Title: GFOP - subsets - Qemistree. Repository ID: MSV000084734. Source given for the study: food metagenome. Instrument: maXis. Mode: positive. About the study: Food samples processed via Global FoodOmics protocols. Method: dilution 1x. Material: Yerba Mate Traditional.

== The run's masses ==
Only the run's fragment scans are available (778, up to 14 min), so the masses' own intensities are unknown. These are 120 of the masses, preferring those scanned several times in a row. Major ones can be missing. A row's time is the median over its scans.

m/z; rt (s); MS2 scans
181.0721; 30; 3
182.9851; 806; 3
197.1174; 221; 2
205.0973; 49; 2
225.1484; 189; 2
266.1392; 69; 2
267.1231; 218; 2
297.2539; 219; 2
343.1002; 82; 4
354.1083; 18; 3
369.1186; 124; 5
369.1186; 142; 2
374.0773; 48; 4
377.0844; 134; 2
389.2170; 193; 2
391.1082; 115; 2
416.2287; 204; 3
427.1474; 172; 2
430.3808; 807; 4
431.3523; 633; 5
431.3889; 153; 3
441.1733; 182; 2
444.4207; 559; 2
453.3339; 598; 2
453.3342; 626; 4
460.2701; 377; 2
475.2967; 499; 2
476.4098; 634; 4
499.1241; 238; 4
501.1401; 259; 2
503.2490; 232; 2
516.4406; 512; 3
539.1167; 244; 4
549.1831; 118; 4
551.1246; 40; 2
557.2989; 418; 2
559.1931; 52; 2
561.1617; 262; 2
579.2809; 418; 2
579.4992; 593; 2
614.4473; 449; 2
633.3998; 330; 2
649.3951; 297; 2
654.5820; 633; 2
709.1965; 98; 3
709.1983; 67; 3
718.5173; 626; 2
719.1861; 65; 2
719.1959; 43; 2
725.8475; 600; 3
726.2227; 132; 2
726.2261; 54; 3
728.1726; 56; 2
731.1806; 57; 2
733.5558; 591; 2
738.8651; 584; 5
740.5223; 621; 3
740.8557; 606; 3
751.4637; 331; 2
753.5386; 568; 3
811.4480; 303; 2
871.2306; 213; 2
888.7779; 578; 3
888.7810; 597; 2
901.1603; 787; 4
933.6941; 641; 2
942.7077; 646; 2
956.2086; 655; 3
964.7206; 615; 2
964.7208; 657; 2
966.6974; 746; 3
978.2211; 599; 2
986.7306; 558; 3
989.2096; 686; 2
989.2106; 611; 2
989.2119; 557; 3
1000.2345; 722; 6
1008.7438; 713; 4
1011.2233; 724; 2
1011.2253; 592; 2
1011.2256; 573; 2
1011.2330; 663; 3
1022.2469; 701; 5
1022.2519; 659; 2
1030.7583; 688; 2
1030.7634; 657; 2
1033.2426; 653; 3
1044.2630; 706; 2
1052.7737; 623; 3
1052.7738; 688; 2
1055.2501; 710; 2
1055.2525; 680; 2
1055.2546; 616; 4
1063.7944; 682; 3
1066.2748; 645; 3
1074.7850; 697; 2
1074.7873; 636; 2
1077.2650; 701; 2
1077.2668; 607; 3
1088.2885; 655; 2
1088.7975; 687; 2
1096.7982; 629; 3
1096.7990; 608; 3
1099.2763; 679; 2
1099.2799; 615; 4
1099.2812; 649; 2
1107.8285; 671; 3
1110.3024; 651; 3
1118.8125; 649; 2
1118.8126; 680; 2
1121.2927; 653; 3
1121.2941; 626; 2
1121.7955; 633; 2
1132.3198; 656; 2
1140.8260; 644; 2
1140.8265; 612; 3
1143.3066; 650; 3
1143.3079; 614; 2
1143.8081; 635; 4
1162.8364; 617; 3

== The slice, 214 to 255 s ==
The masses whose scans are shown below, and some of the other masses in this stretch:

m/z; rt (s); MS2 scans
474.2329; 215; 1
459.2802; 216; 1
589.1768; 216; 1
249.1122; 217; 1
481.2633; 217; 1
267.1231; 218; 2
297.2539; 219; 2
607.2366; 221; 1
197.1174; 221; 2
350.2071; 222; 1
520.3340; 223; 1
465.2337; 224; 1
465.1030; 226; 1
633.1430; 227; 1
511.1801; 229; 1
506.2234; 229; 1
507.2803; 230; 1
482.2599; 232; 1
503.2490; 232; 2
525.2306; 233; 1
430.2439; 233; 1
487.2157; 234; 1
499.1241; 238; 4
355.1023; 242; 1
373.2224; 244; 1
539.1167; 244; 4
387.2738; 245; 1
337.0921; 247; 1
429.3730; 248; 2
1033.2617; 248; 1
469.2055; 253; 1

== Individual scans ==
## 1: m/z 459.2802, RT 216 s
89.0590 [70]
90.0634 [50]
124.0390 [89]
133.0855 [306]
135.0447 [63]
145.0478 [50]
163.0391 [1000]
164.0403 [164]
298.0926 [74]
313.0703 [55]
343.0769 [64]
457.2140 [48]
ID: Best ion formula, uncertain: C20H43O11+. Confidence 0.74.
Peak assignments:
- 89.0590: C4H9O2+
- 133.0855: C6H13O3+
- 135.0447: C8H7O2+
- 163.0391: C9H7O3+
Chance of each structure for C20H42O11 [M+H]+:
- 36% decaethylene glycol, OCCOCCOCCOCCOCCOCCOCCOCCOCCOCCO
- 64% none of these

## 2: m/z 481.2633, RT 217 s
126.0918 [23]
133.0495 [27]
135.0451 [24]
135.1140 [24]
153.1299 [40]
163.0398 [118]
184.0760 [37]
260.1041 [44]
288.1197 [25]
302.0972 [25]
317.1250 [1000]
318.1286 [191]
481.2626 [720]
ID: Best ion formula, uncertain: C20H42NaO11+. This ion alone may not settle the call.

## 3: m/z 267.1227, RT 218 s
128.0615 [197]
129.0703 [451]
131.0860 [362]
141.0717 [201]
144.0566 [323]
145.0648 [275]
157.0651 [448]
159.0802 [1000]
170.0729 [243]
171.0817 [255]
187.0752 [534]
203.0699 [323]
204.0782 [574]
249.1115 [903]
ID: C14H19O5+; most likely C14H18O5 as [M+H]+. No structure assigned. Confidence 0.97.
Peak assignments:
- 128.0615: C10H8+•
- 129.0703: C10H9+ loss of C4H10O5
- 131.0860: C10H11+ loss of C4H8O5
- 144.0566: C10H8O+•
- 145.0648: C10H9O+ loss of C4H10O4
- 157.0651: C11H9O+
- 159.0802: C11H11O+ loss of C3H8O4
- 170.0729: C12H10O+•
- 187.0752: C12H11O2+
- 203.0699: C12H11O3+
- 204.0782: C12H12O3+•
- 249.1115: C14H17O4+ loss of H2O

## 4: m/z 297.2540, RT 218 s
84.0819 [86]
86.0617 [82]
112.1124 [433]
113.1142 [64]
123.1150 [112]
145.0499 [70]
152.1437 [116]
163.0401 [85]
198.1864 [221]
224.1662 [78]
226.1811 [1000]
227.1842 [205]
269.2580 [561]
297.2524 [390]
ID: Best ion formula, uncertain: C17H33N2O2+. This ion alone may not settle the call. Confidence 0.63.
Peak assignments:
- 112.1124: C7H14N+ loss of C10H19NO2
- 152.1437: C10H18N+ loss of C7H15NO2
- 198.1864: C12H24NO+ loss of C5H9NO
- 226.1811: C13H24NO2+ loss of C4H9N
- 297.2524: C17H33N2O2+ (precursor)

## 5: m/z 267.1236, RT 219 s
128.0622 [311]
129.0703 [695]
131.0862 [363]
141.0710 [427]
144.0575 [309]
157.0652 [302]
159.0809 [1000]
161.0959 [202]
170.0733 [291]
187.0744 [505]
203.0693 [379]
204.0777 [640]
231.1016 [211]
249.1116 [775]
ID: C14H19O5+; most likely C14H18O5 as [M+H]+. No structure assigned. Confidence 0.97.
Peak assignments:
- 128.0622: C10H8+•
- 129.0703: C10H9+ loss of C4H10O5
- 131.0862: C10H11+ loss of C4H8O5
- 141.0710: C11H9+
- 144.0575: C10H8O+•
- 157.0652: C11H9O+
- 159.0809: C11H11O+ loss of C3H8O4
- 161.0959: C11H13O+ loss of C3H6O4
- 170.0733: C12H10O+•
- 204.0777: C12H12O3+•
- 231.1016: C14H15O3+ loss of 2 H2O
- 249.1116: C14H17O4+ loss of H2O

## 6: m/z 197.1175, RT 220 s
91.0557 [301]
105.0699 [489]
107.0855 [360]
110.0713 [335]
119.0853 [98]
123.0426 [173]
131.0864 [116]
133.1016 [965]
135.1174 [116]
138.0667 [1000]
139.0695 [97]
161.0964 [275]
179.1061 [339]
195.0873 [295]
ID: Tentatively Loliolide, CC1(C)CC(O)CC2(C)OC(=O)C=C12 (C11H16O3, [M+H]+). Confidence 0.65.
Peak assignments:
- 105.0699: C8H9+ loss of C3H8O3
- 107.0855: C8H11+ loss of C3H6O3
- 119.0853: C9H11+ loss of C2H6O3
- 131.0864: C10H11+
- 133.1016: C10H13+ loss of CH2O2 + H2O
- 135.1174: C10H15+ loss of CH2O3
- 138.0667: C8H10O2+•
- 161.0964: C11H13O+ loss of 2 H2O
- 179.1061: C11H15O2+ loss of H2O
Chance of each structure for C11H16O3 [M+H]+:
- 65% Loliolide, CC1(C)CC(O)CC2(C)OC(=O)C=C12
- 6% CC1(C)CC2=CC(=O)OC2C(C)(O)C1
- 29% none of these

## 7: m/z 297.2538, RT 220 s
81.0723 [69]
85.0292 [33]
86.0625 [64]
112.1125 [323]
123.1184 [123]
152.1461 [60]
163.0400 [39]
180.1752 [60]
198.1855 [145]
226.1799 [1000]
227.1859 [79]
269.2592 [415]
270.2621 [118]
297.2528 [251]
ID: Composition C17H33N2O2+; not identified further. Confidence 0.91.
Peak assignments:
- 112.1125: C7H14N+ loss of C10H19NO2
- 180.1752: C12H22N+ loss of C5H11NO2
- 198.1855: C12H24NO+ loss of C5H9NO
- 226.1799: C13H24NO2+ loss of C4H9N
- 269.2592: C16H33N2O+ loss of CO
- 297.2528: C17H33N2O2+ (precursor)

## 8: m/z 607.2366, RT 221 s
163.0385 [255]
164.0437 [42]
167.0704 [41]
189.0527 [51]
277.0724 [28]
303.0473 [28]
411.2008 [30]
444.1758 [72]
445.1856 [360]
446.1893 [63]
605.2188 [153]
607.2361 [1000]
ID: [M+Na]+ of C28H40O13; a weak lead is COc1cc(CC(CO)C(CO)Cc2cc(OC)c(OC3OC(CO)C(O)C(O)C3O)c(OC)c2)cc(OC)c1O or something close to it. Confidence 0.50.
Peak assignments:
- 163.0385: C9H7O3+
- 167.0704: C9H11O3+
- 189.0527: C9H10NaO3+
- 303.0473: C13H12NaO7+
- 444.1758: C22H29NaO8+•
- 445.1856: C24H29O8+
- 607.2361: C28H40NaO13+ (precursor)
Chance of each structure for C28H40O13 [M+Na]+:
- 41% COc1cc(CC(CO)C(CO)Cc2cc(OC)c(OC3OC(CO)C(O)C(O)C3O)c(OC)c2)cc(OC)c1O
- 18% COc1cc(CC(CO)C(COC2OC(CO)C(O)C(O)C2O)Cc2cc(OC)c(O)c(OC)c2)cc(OC)c1O
- 3% COCC(Cc1cc(OC)c(O)c(OC)c1)C(COC1OC(CO)C(O)C(O)C1O)Cc1cc(O)c(O)c(OC)c1
- 38% none of these

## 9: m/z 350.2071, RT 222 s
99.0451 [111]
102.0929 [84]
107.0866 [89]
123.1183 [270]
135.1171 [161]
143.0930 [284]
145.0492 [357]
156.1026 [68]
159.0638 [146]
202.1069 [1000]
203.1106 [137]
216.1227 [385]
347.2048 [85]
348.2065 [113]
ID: C18H28N3O4+; most likely C18H27N3O4 as [M+H]+. No structure assigned. A better scan would help confirm this. Confidence 0.81.
Peak assignments:
- 99.0451: C5H7O2+
- 107.0866: C8H11+
- 135.1171: C10H15+
- 145.0492: C6H9O4+
- 156.1026: C8H14NO2+ loss of C10H14N2O2
- 202.1069: C9H16NO4+ loss of C9H12N2
- 216.1227: C10H18NO4+ loss of C8H10N2
Chance of each structure for C18H27N3O4 [M+H]+:
- 5% Leu-Ala-Phe, CC(C)CC(N)C(=O)NC(C)C(=O)NC(Cc1ccccc1)C(=O)O
- 5% Ile-Ala-Phe, CCC(C)C(N)C(=O)NC(C)C(=O)NC(Cc1ccccc1)C(=O)O
- 90% none of these

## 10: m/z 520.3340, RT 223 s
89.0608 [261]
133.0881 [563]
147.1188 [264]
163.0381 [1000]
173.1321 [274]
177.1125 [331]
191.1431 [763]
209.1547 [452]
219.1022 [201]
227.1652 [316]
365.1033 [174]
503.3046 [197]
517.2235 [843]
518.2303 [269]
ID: Best ion formula, uncertain: C22H50NO12+. Confidence 0.76.
Peak assignments:
- 89.0608: C4H9O2+
- 173.1321: C13H17+
- 177.1125: C8H17O4+
- 191.1431: C13H19O+
- 209.1547: C13H21O2+
- 219.1022: C13H15O3+
- 227.1652: C13H23O3+

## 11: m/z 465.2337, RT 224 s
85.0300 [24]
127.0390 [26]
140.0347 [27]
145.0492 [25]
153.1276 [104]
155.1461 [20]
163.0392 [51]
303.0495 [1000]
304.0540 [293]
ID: Composition C21H37O11+; not identified further. A better scan would help confirm this. Some main peaks are unassigned, so the spectrum may be mixed.

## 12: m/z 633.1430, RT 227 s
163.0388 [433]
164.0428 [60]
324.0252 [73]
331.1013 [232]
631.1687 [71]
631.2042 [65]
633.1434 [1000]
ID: [M+Na]+ of C27H30O16; a weak lead is RUTIN, CC1OC(OCC2OC(Oc3c(-c4ccc(O)c(O)c4)oc4cc(O)cc(O)c4c3=O)C(O)C(O)C2O)C(O)C(O)C1O or something close to it. Confidence 0.55.
Peak assignments:
- 163.0388: C9H7O3+
- 324.0252: C15H9NaO7+•
- 331.1013: C12H20NaO9+
- 633.1434: C27H30NaO16+ (precursor)

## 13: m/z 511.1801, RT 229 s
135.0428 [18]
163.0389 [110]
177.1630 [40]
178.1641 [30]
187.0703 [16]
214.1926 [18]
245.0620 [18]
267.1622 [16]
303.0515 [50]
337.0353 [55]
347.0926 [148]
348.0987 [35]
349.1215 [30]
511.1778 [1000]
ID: Composition C22H32NaO12+; not identified further. A better scan would help confirm this.

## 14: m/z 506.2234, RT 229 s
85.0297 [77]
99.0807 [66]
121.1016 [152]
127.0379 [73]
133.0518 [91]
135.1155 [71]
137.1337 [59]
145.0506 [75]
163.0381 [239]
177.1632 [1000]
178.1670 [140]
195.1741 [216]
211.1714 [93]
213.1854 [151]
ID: Best ion formula, uncertain: C22H36NO12+. This ion alone may not settle the call. Confidence 0.64.
Peak assignments:
- 99.0807: C6H11O+
- 121.1016: C9H13+
- 145.0506: C6H9O4+
- 177.1632: C13H21+
- 195.1741: C13H23O+
- 213.1854: C13H25O2+

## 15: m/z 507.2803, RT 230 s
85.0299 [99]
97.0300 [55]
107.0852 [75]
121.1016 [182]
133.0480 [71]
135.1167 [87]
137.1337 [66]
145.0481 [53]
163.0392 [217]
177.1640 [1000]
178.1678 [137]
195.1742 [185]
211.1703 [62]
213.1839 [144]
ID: C24H43O11+; most likely C24H42O11 as [M+H]+. No structure assigned. Confidence 0.82.
Peak assignments:
- 107.0852: C8H11+
- 121.1016: C9H13+
- 135.1167: C10H15+
- 137.1337: C10H17+
- 163.0392: C9H7O3+
- 177.1640: C13H21+
- 195.1742: C13H23O+
- 211.1703: C13H23O2+

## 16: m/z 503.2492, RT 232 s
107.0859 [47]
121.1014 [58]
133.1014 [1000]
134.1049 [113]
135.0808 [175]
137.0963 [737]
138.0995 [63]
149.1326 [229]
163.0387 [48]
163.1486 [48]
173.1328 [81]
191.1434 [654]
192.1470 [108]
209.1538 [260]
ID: Composition C24H39O11+; not identified further. Confidence 1.00. Likely class: Fatty Acyls.
Peak assignments:
- 107.0859: C8H11+
- 121.1014: C9H13+
- 133.1014: C10H13+
- 135.0808: C9H11O+
- 137.0963: C9H13O+
- 149.1326: C11H17+
- 163.0387: C9H7O3+
- 163.1486: C12H19+
- 173.1328: C13H17+
- 191.1434: C13H19O+
- 209.1538: C13H21O2+

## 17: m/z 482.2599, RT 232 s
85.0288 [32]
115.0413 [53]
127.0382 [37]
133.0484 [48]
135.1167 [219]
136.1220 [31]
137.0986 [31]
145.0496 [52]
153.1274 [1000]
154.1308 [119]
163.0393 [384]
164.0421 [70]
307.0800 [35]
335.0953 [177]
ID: C21H40NO11+; most likely C21H36O11 as [M+NH4]+. No structure assigned. Confidence 0.96.
Peak assignments:
- 135.1167: C10H15+
- 145.0496: C6H9O4+
- 153.1274: C10H17O+
- 163.0393: C9H7O3+

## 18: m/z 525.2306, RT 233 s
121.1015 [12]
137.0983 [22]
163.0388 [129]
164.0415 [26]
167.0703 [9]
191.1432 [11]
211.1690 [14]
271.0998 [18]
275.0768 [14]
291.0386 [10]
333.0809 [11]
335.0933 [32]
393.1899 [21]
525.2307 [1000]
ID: C24H38NaO11+; most likely C24H38O11 as [M+Na]+. No structure assigned. A better scan would help confirm this. Confidence 0.90.
Peak assignments:
- 121.1015: C9H13+
- 163.0388: C9H7O3+
- 167.0703: C9H11O3+
- 191.1432: C13H19O+
- 211.1690: C13H23O2+
- 275.0768: C11H15O8+
- 393.1899: C19H30NaO7+ loss of C5H8O4
- 525.2307: C24H38NaO11+ (precursor)
Chance of each structure for C24H38O11 [M+Na]+:
- 17% CC1=C(C=CC(C)OC2OC(COC3OCC(O)C(O)C3O)C(O)C(O)C2O)C(C)(C)CC(=O)C1
- 8% CC(=O)C=CC1=C(C)CC(OC2OC(COC3OCC(O)(CO)C3O)C(O)C(O)C2O)CC1(C)C
- 75% none of these

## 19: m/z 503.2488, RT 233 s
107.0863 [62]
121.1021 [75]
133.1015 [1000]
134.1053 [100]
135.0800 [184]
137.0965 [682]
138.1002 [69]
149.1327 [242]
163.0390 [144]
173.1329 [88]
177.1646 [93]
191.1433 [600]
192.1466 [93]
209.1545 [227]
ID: Comes out with scan 18, and together they fit one molecule, C24H38O11, as [M+Na]+ there and [M+H]+ here. So this ion is probably C24H39O11+.
Peak assignments:
- 107.0863: C8H11+
- 121.1021: C9H13+
- 133.1015: C10H13+
- 135.0800: C9H11O+
- 137.0965: C9H13O+
- 149.1327: C11H17+
- 163.0390: C9H7O3+
- 173.1329: C13H17+
- 177.1646: C13H21+
- 191.1433: C13H19O+
- 209.1545: C13H21O2+

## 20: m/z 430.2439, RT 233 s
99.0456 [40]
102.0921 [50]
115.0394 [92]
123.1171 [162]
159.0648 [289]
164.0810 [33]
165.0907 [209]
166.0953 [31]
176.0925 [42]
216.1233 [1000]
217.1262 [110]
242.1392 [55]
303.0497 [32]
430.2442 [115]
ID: Likely COC(=O)CCC(=O)OCCN1C(C)(C)CC(OC(=O)CCC(=O)OC)CC1(C)C (C21H35NO8, [M+H]+). Confidence 0.77. Likely class: Carboxylic acids and derivatives.
Peak assignments:
- 102.0921: C5H12NO+
- 115.0394: C5H7O3+ from *C(=O)CCC(=O)OC
- 123.1171: C9H15+
- 159.0648: C7H11O4+ from *CCOC(=O)CCC(=O)OC
- 165.0907: C10H13O2+
- 176.0925: C7H14NO4+
- 216.1233: C10H18NO4+
- 242.1392: C12H20NO4+ loss of C9H16O4
- 430.2442: C21H36NO8+ (precursor)
Chance of each structure for C21H35NO8 [M+H]+:
- 77% COC(=O)CCC(=O)OCCN1C(C)(C)CC(OC(=O)CCC(=O)OC)CC1(C)C
- 23% none of these

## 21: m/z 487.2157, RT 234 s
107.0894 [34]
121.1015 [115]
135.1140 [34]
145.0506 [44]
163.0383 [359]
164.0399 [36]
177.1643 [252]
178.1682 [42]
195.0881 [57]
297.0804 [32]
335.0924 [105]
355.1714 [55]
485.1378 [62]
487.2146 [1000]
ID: Comes out with scan 17, and the two masses fit one molecule, C21H36O11, as [M+NH4]+ there and [M+Na]+ here. The ion is then C21H36NaO11+.
Peak assignments:
- 121.1015: C9H13+
- 145.0506: C6H9O4+
- 163.0383: C9H7O3+
- 177.1643: C13H21+
- 297.0804: C8H18NaO10+ loss of C13H18O
- 487.2146: C21H36NaO11+ (precursor)

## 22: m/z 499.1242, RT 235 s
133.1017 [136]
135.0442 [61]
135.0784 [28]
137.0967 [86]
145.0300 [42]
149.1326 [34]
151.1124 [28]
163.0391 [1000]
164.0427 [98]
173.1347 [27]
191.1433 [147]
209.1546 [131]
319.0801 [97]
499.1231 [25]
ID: Composition C25H23O11+; not identified further. Confidence 1.00.
Peak assignments:
- 133.1017: C10H13+
- 135.0442: C8H7O2+
- 137.0967: C9H13O+
- 163.0391: C9H7O3+
- 499.1231: C25H23O11+ (precursor)
Chance of each structure:
- 11% 1,4-Dicaffeoylquinic acid, O=C(C=Cc1ccc(O)c(O)c1)OC1C(O)CC(OC(=O)C=Cc2ccc(O)c(O)c2)(C(=O)O)CC1O as [M+H-H2O]+
- 9% Isochlorogenic acid A, O=C(C=Cc1ccc(O)c(O)c1)OC1CC(O)(C(=O)O)CC(OC(=O)C=Cc2ccc(O)c(O)c2)C1O as [M+H-H2O]+
- 6% Cynarin, O=C(C=Cc1ccc(O)c(O)c1)OC1CC(OC(=O)C=Cc2ccc(O)c(O)c2)(C(=O)O)CC(O)C1O as [M+H-H2O]+
- 6% 3,4-di-O-caffeoylquinic acid, O=C(C=Cc1ccc(O)c(O)c1)OC1CC(O)(C(=O)O)CC(O)C1OC(=O)C=Cc1ccc(O)c(O)c1 as [M+H-H2O]+
- 6% 3,4-Dicaffeoyl-1,5-quinolactone, O=C(C=Cc1ccc(O)c(O)c1)OC1CC2(O)CC(OC2=O)C1OC(=O)C=Cc1ccc(O)c(O)c1 as [M+H]+
- 62% none of these

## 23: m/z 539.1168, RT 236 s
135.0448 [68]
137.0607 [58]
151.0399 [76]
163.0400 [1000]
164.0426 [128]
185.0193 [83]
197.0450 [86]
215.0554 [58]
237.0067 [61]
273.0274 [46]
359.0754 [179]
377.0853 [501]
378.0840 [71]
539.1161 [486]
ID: Isochlorogenic acid A, O=C(C=Cc1ccc(O)c(O)c1)OC1CC(O)(C(=O)O)CC(OC(=O)C=Cc2ccc(O)c(O)c2)C1O or a close isomer (C25H24O12, [M+Na]+). Confidence 0.97.
Peak assignments:
- 135.0448: C8H7O2+
- 137.0607: C8H9O2+
- 151.0399: C8H7O3+
- 163.0400: C9H7O3+
- 197.0450: C9H9O5+
- 215.0554: C9H11O6+
- 377.0853: C16H18NaO9+ loss of C9H6O3
- 539.1161: C25H24NaO12+ (precursor)
Chance of each structure for C25H24O12 [M+Na]+:
- 25% Isochlorogenic acid A, O=C(C=Cc1ccc(O)c(O)c1)OC1CC(O)(C(=O)O)CC(OC(=O)C=Cc2ccc(O)c(O)c2)C1O
- 12% O=C(C=Cc1ccc(O)c(O)c1)OC1CC(OC(=O)C=Cc2ccc(O)c(O)c2)C(O)C(O)(C(=O)O)C1
- 9% 1,4-Dicaffeoylquinic acid, O=C(C=Cc1ccc(O)c(O)c1)OC1C(O)CC(OC(=O)C=Cc2ccc(O)c(O)c2)(C(=O)O)CC1O
- 6% O=C(C=Cc1ccc(O)c(O)c1)OC1CCC(OC(=O)C=Cc2ccc(O)c(O)c2)(C(=O)O)C(O)C1O
- 5% O=C(C=Cc1ccc(O)c(O)c1)OC1CC(O)(C(=O)O)CC(O)C1OC(=O)C=Cc1cccc(O)c1O
- 43% none of these

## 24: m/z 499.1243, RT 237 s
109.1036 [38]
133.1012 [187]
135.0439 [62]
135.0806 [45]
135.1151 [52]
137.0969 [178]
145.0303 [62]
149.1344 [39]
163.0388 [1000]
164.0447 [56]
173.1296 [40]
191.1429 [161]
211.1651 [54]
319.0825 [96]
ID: Composition C25H23O11+; not identified further. Confidence 1.00.
Peak assignments:
- 133.1012: C10H13+
- 135.0439: C8H7O2+
- 135.0806: C9H11O+
- 137.0969: C9H13O+
- 163.0388: C9H7O3+
- 319.0825: C16H15O7+ loss of C9H8O4
Chance of each structure:
- 11% 1,4-Dicaffeoylquinic acid, O=C(C=Cc1ccc(O)c(O)c1)OC1C(O)CC(OC(=O)C=Cc2ccc(O)c(O)c2)(C(=O)O)CC1O as [M+H-H2O]+
- 9% Isochlorogenic acid A, O=C(C=Cc1ccc(O)c(O)c1)OC1CC(O)(C(=O)O)CC(OC(=O)C=Cc2ccc(O)c(O)c2)C1O as [M+H-H2O]+
- 6% Cynarin, O=C(C=Cc1ccc(O)c(O)c1)OC1CC(OC(=O)C=Cc2ccc(O)c(O)c2)(C(=O)O)CC(O)C1O as [M+H-H2O]+
- 6% 3,4-di-O-caffeoylquinic acid, O=C(C=Cc1ccc(O)c(O)c1)OC1CC(O)(C(=O)O)CC(O)C1OC(=O)C=Cc1ccc(O)c(O)c1 as [M+H-H2O]+
- 6% 3,4-Dicaffeoyl-1,5-quinolactone, O=C(C=Cc1ccc(O)c(O)c1)OC1CC2(O)CC(OC2=O)C1OC(=O)C=Cc1ccc(O)c(O)c1 as [M+H]+
- 62% none of these

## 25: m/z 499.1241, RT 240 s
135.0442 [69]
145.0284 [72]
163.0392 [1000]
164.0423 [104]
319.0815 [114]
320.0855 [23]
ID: C25H24O12, seen as [M+H-H2O]+. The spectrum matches Isochlorogenic acid A, O=C(C=Cc1ccc(O)c(O)c1)OC1CC(O)(C(=O)O)CC(OC(=O)C=Cc2ccc(O)c(O)c2)C1O (MSI level 2). The isomer Cynarin (O=C(C=Cc1ccc(O)c(O)c1)OC1CC(OC(=O)C=Cc2ccc(O)c(O)c2)(C(=O)O)CC(O)C1O) fits about as well. (Organooxygen compounds).
Peak assignments:
- 135.0442: C8H7O2+
- 145.0284: C9H5O2+
- 163.0392: C9H7O3+
- 319.0815: C16H15O7+ loss of C9H8O4

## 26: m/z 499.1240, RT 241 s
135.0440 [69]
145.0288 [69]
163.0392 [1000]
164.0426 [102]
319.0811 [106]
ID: Neutral formula C25H24O12 ([M+H-H2O]+); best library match Isochlorogenic acid A, SMILES O=C(C=Cc1ccc(O)c(O)c1)OC1CC(O)(C(=O)O)CC(OC(=O)C=Cc2ccc(O)c(O)c2)C1O. Could also be Cynarin (O=C(C=Cc1ccc(O)c(O)c1)OC1CC(OC(=O)C=Cc2ccc(O)c(O)c2)(C(=O)O)CC(O)C1O). Compound class: Organic oxygen compounds / Organooxygen compounds.
Peak assignments:
- 135.0440: C8H7O2+
- 145.0288: C9H5O2+
- 163.0392: C9H7O3+
- 319.0811: C16H15O7+ loss of C9H8O4

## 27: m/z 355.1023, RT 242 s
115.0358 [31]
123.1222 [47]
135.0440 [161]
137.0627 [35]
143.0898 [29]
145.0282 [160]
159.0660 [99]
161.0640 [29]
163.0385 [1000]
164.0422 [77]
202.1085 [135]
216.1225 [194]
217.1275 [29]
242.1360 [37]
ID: Best ion formula, uncertain: C16H19O9+. This ion alone may not settle the call. Confidence 0.87.
Peak assignments:
- 135.0440: C8H7O2+
- 145.0282: C9H5O2+
- 159.0660: C7H11O4+ loss of C9H8O5
- 163.0385: C9H7O3+ loss of C7H12O6

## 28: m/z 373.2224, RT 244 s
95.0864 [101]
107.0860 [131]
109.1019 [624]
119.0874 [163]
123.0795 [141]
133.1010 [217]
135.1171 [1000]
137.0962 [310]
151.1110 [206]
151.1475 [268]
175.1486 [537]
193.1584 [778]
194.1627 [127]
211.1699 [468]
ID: C19H33O7+; most likely C19H32O7 as [M+H]+. No structure assigned. Confidence 0.97. Likely class: Fatty Acyls.
Peak assignments:
- 95.0864: C7H11+
- 107.0860: C8H11+
- 109.1019: C8H13+
- 133.1010: C10H13+
- 135.1171: C10H15+
- 137.0962: C9H13O+
- 151.1110: C10H15O+
- 151.1475: C11H19+
- 175.1486: C13H19+ loss of C6H14O7
- 193.1584: C13H21O+ loss of C6H12O6
- 211.1699: C13H23O2+ loss of C6H10O5
Chance of each structure for C19H32O7 [M+H]+:
- 12% CC1=CC(=O)CC(C)(C)C1CCC(C)OC1OC(CO)C(O)C(O)C1O
- 88% none of these

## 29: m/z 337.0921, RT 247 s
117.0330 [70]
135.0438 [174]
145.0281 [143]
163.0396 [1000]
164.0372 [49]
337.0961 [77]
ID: C16H17O8+; most likely C16H16O8 as [M+H]+. No structure assigned. Confidence 0.81. Likely class: Cinnamic acids and derivatives.
Peak assignments:
- 117.0330: C8H5O+
- 135.0438: C8H7O2+
- 145.0281: C9H5O2+ loss of C7H12O6
- 163.0396: C9H7O3+ loss of C7H10O5
- 337.0961: C16H17O8+ (precursor)
Chance of each structure for C16H16O8 [M+H]+:
- 14% Dactylifric acid, O=C(C=Cc1ccc(O)c(O)c1)OC1C=C(C(=O)O)CC(O)C1O
- 9% 3-Caffeoylquinic acid lactone, O=C(C=Cc1ccc(O)c(O)c1)OC1CC2(O)CC(OC2=O)C1O
- 7% 4-o-caffeoylshikimic acid, O=C(C=Cc1ccc(O)c(O)c1)OC1C(O)C=C(C(=O)O)CC1O
- 5% O=C(C=Cc1ccc(O)c(O)c1)OC12CC(O)C(O)C(C1)OC2=O
- 65% none of these

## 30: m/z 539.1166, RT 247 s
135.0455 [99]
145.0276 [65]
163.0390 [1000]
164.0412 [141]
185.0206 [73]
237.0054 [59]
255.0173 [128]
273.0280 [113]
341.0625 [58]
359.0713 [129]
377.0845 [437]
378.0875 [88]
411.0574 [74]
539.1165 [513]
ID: [M+Na]+ of C25H24O12; probably Isochlorogenic acid A, O=C(C=Cc1ccc(O)c(O)c1)OC1CC(O)(C(=O)O)CC(OC(=O)C=Cc2ccc(O)c(O)c2)C1O or a near isomer. A better scan would help confirm this. Confidence 0.77.
Peak assignments:
- 163.0390: C9H7O3+
- 185.0206: C9H6NaO3+
- 341.0625: C16H14NaO7+ loss of C9H10O5
- 377.0845: C16H18NaO9+ loss of C9H6O3
- 411.0574: C17H15O12+ loss of C8H9Na
- 539.1165: C25H24NaO12+ (precursor)
Chance of each structure for C25H24O12 [M+Na]+:
- 10% Isochlorogenic acid A, O=C(C=Cc1ccc(O)c(O)c1)OC1CC(O)(C(=O)O)CC(OC(=O)C=Cc2ccc(O)c(O)c2)C1O
- 8% 1,4-Dicaffeoylquinic acid, O=C(C=Cc1ccc(O)c(O)c1)OC1C(O)CC(OC(=O)C=Cc2ccc(O)c(O)c2)(C(=O)O)CC1O
- 4% O=C(C=Cc1ccc(O)c(O)c1)OC1CC(O)(C(=O)O)CC(O)C1OC(=O)C=Cc1cccc(O)c1O
- 3% 3,4-di-O-caffeoylquinic acid, O=C(C=Cc1ccc(O)c(O)c1)OC1CC(O)(C(=O)O)CC(O)C1OC(=O)C=Cc1ccc(O)c(O)c1
- 3% Cynarin, O=C(C=Cc1ccc(O)c(O)c1)OC1CC(OC(=O)C=Cc2ccc(O)c(O)c2)(C(=O)O)CC(O)C1O
- 72% none of these

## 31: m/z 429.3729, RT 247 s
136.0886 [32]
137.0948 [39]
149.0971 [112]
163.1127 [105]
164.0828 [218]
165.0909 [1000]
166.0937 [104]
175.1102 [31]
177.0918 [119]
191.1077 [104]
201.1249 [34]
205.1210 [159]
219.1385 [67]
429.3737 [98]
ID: C29H49O2+; most likely C29H48O2 as [M+H]+. No structure assigned. Confidence 0.74. Likely class: Prenol lipids.
Peak assignments:
- 149.0971: C10H13O+
- 163.1127: C11H15O+
- 164.0828: C10H12O2+•
- 165.0909: C10H13O2+
- 177.0918: C11H13O2+
- 191.1077: C12H15O2+
- 219.1385: C14H19O2+
- 429.3737: C29H49O2+ (precursor)

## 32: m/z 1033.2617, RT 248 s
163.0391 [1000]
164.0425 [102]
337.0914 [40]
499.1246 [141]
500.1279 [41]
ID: This mass peaks at the same time as that of scan 23, and together they fit one molecule, C25H24O12, as [M+Na]+ there and [2M+H]+ here. So this ion is probably C50H49O24+.
Peak assignments:
- 163.0391: C9H7O3+
- 499.1246: C25H23O11+

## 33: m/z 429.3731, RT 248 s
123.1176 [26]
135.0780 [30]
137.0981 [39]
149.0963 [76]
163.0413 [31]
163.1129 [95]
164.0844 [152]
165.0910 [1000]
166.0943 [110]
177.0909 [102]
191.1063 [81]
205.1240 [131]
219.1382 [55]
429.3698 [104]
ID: Formula candidates: C29H49O2+ 0.77. Assuming C29H49O2+: peaks explained: 219.1382 C14H19O2+, 191.1063 C12H15O2+, 177.0909 C11H13O2+, 165.0910 C10H13O2+, 163.1129 C11H15O+, 149.0963 C10H13O+. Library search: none.

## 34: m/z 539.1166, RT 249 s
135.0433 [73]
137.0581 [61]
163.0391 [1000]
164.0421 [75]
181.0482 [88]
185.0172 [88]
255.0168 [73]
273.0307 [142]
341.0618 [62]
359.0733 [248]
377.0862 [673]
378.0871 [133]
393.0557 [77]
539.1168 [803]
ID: Isochlorogenic acid A, O=C(C=Cc1ccc(O)c(O)c1)OC1CC(O)(C(=O)O)CC(OC(=O)C=Cc2ccc(O)c(O)c2)C1O or a close isomer (C25H24O12, [M+Na]+). Confidence 0.96.
Peak assignments:
- 135.0433: C8H7O2+
- 137.0581: C6H10NaO2+
- 163.0391: C9H7O3+
- 181.0482: C7H10NaO4+
- 359.0733: C16H16NaO8+ loss of C9H8O4
- 539.1168: C25H24NaO12+ (precursor)
Chance of each structure for C25H24O12 [M+Na]+:
- 25% Isochlorogenic acid A, O=C(C=Cc1ccc(O)c(O)c1)OC1CC(O)(C(=O)O)CC(OC(=O)C=Cc2ccc(O)c(O)c2)C1O
- 12% O=C(C=Cc1ccc(O)c(O)c1)OC1CC(OC(=O)C=Cc2ccc(O)c(O)c2)C(O)C(O)(C(=O)O)C1
- 9% 1,4-Dicaffeoylquinic acid, O=C(C=Cc1ccc(O)c(O)c1)OC1C(O)CC(OC(=O)C=Cc2ccc(O)c(O)c2)(C(=O)O)CC1O
- 6% O=C(C=Cc1ccc(O)c(O)c1)OC1CCC(OC(=O)C=Cc2ccc(O)c(O)c2)(C(=O)O)C(O)C1O
- 5% O=C(C=Cc1ccc(O)c(O)c1)OC1CC(O)(C(=O)O)CC(O)C1OC(=O)C=Cc1cccc(O)c1O
- 43% none of these

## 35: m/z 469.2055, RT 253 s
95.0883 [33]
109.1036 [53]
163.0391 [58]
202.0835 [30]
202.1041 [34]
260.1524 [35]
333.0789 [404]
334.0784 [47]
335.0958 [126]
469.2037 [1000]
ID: Best ion formula, uncertain: C21H34NaO10+. A better scan would help confirm this. Confidence 0.70.
Peak assignments:
- 163.0391: C9H7O3+
- 333.0789: C11H18NaO10+ loss of C10H16
- 335.0958: C11H20NaO10+ loss of C10H14
- 469.2037: C21H34NaO10+ (precursor)

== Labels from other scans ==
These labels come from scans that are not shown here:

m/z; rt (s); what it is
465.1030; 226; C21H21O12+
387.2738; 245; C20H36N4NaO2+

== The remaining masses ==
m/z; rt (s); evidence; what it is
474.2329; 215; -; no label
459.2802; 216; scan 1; tentatively C20H43O11+
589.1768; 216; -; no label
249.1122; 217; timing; probably [M+H-H2O]+ of the molecule that gives 267.1231 (C14H18O5)
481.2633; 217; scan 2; tentatively C20H42NaO11+
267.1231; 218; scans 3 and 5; probably C14H18O5 [M+H]+
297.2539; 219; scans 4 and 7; tentatively C17H33N2O2+
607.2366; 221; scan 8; tentatively COc1cc(CC(CO)C(CO)Cc2cc(OC)c(OC3OC(CO)C(O)C(O)C3O)c(OC)c2)cc(OC)c1O or an isomer, C28H40O13 [M+Na]+
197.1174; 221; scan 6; tentatively Loliolide, C11H16O3 [M+H]+
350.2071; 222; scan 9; probably C18H27N3O4 [M+H]+
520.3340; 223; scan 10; tentatively C22H50NO12+
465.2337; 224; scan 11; probably C21H37O11+ (the spectrum may be mixed)
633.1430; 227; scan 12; tentatively RUTIN or an isomer, C27H30O16 [M+Na]+
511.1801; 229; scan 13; probably C22H32NaO12+
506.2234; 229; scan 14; tentatively C22H36NO12+
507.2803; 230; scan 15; probably C24H42O11 [M+H]+
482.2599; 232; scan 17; probably C21H36O11 [M+NH4]+
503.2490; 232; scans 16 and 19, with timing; probably [M+H]+ of the molecule that gives 525.2306 (C24H38O11)
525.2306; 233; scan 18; probably C24H38O11 [M+Na]+
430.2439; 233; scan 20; likely COC(=O)CCC(=O)OCCN1C(C)(C)CC(OC(=O)CCC(=O)OC)CC1(C)C, C21H35NO8 [M+H]+, usually a lab contaminant
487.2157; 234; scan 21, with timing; probably [M+Na]+ of the molecule that gives 482.2599 (C21H36O11)
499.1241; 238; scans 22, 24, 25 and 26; putatively Isochlorogenic acid A or an isomer, C25H24O12 [M+H-H2O]+
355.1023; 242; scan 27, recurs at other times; tentatively C16H19O9+ (perhaps background, or a peak's tail)
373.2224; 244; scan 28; probably C19H32O7 [M+H]+
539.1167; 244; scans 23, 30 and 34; Isochlorogenic acid A or an isomer, C25H24O12 [M+Na]+
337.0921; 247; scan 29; probably C16H16O8 [M+H]+
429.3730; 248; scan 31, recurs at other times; probably C29H48O2 [M+H]+ (perhaps background, or a peak's tail)
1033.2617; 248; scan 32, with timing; probably [2M+H]+ of the molecule that gives 539.1167 (Isochlorogenic acid A or an isomer)
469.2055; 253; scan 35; tentatively C21H34NaO10+

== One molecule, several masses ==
- At 218 s, 2 masses probably come from one molecule, C14H18O5: 267.1231 [M+H]+ and 249.1122 [M+H-H2O]+.
- At 232 s, 2 masses probably come from one molecule, C21H36O11: 482.2599 [M+NH4]+ and 487.2157 [M+Na]+.
- At 233 s, 2 masses probably come from one molecule, C24H38O11: 525.2306 [M+Na]+ and 503.2490 [M+H]+.
- At 244 s, 2 masses probably come from one molecule, Isochlorogenic acid A or an isomer (C25H24O12): 539.1167 [M+Na]+ and 1033.2617 [2M+H]+.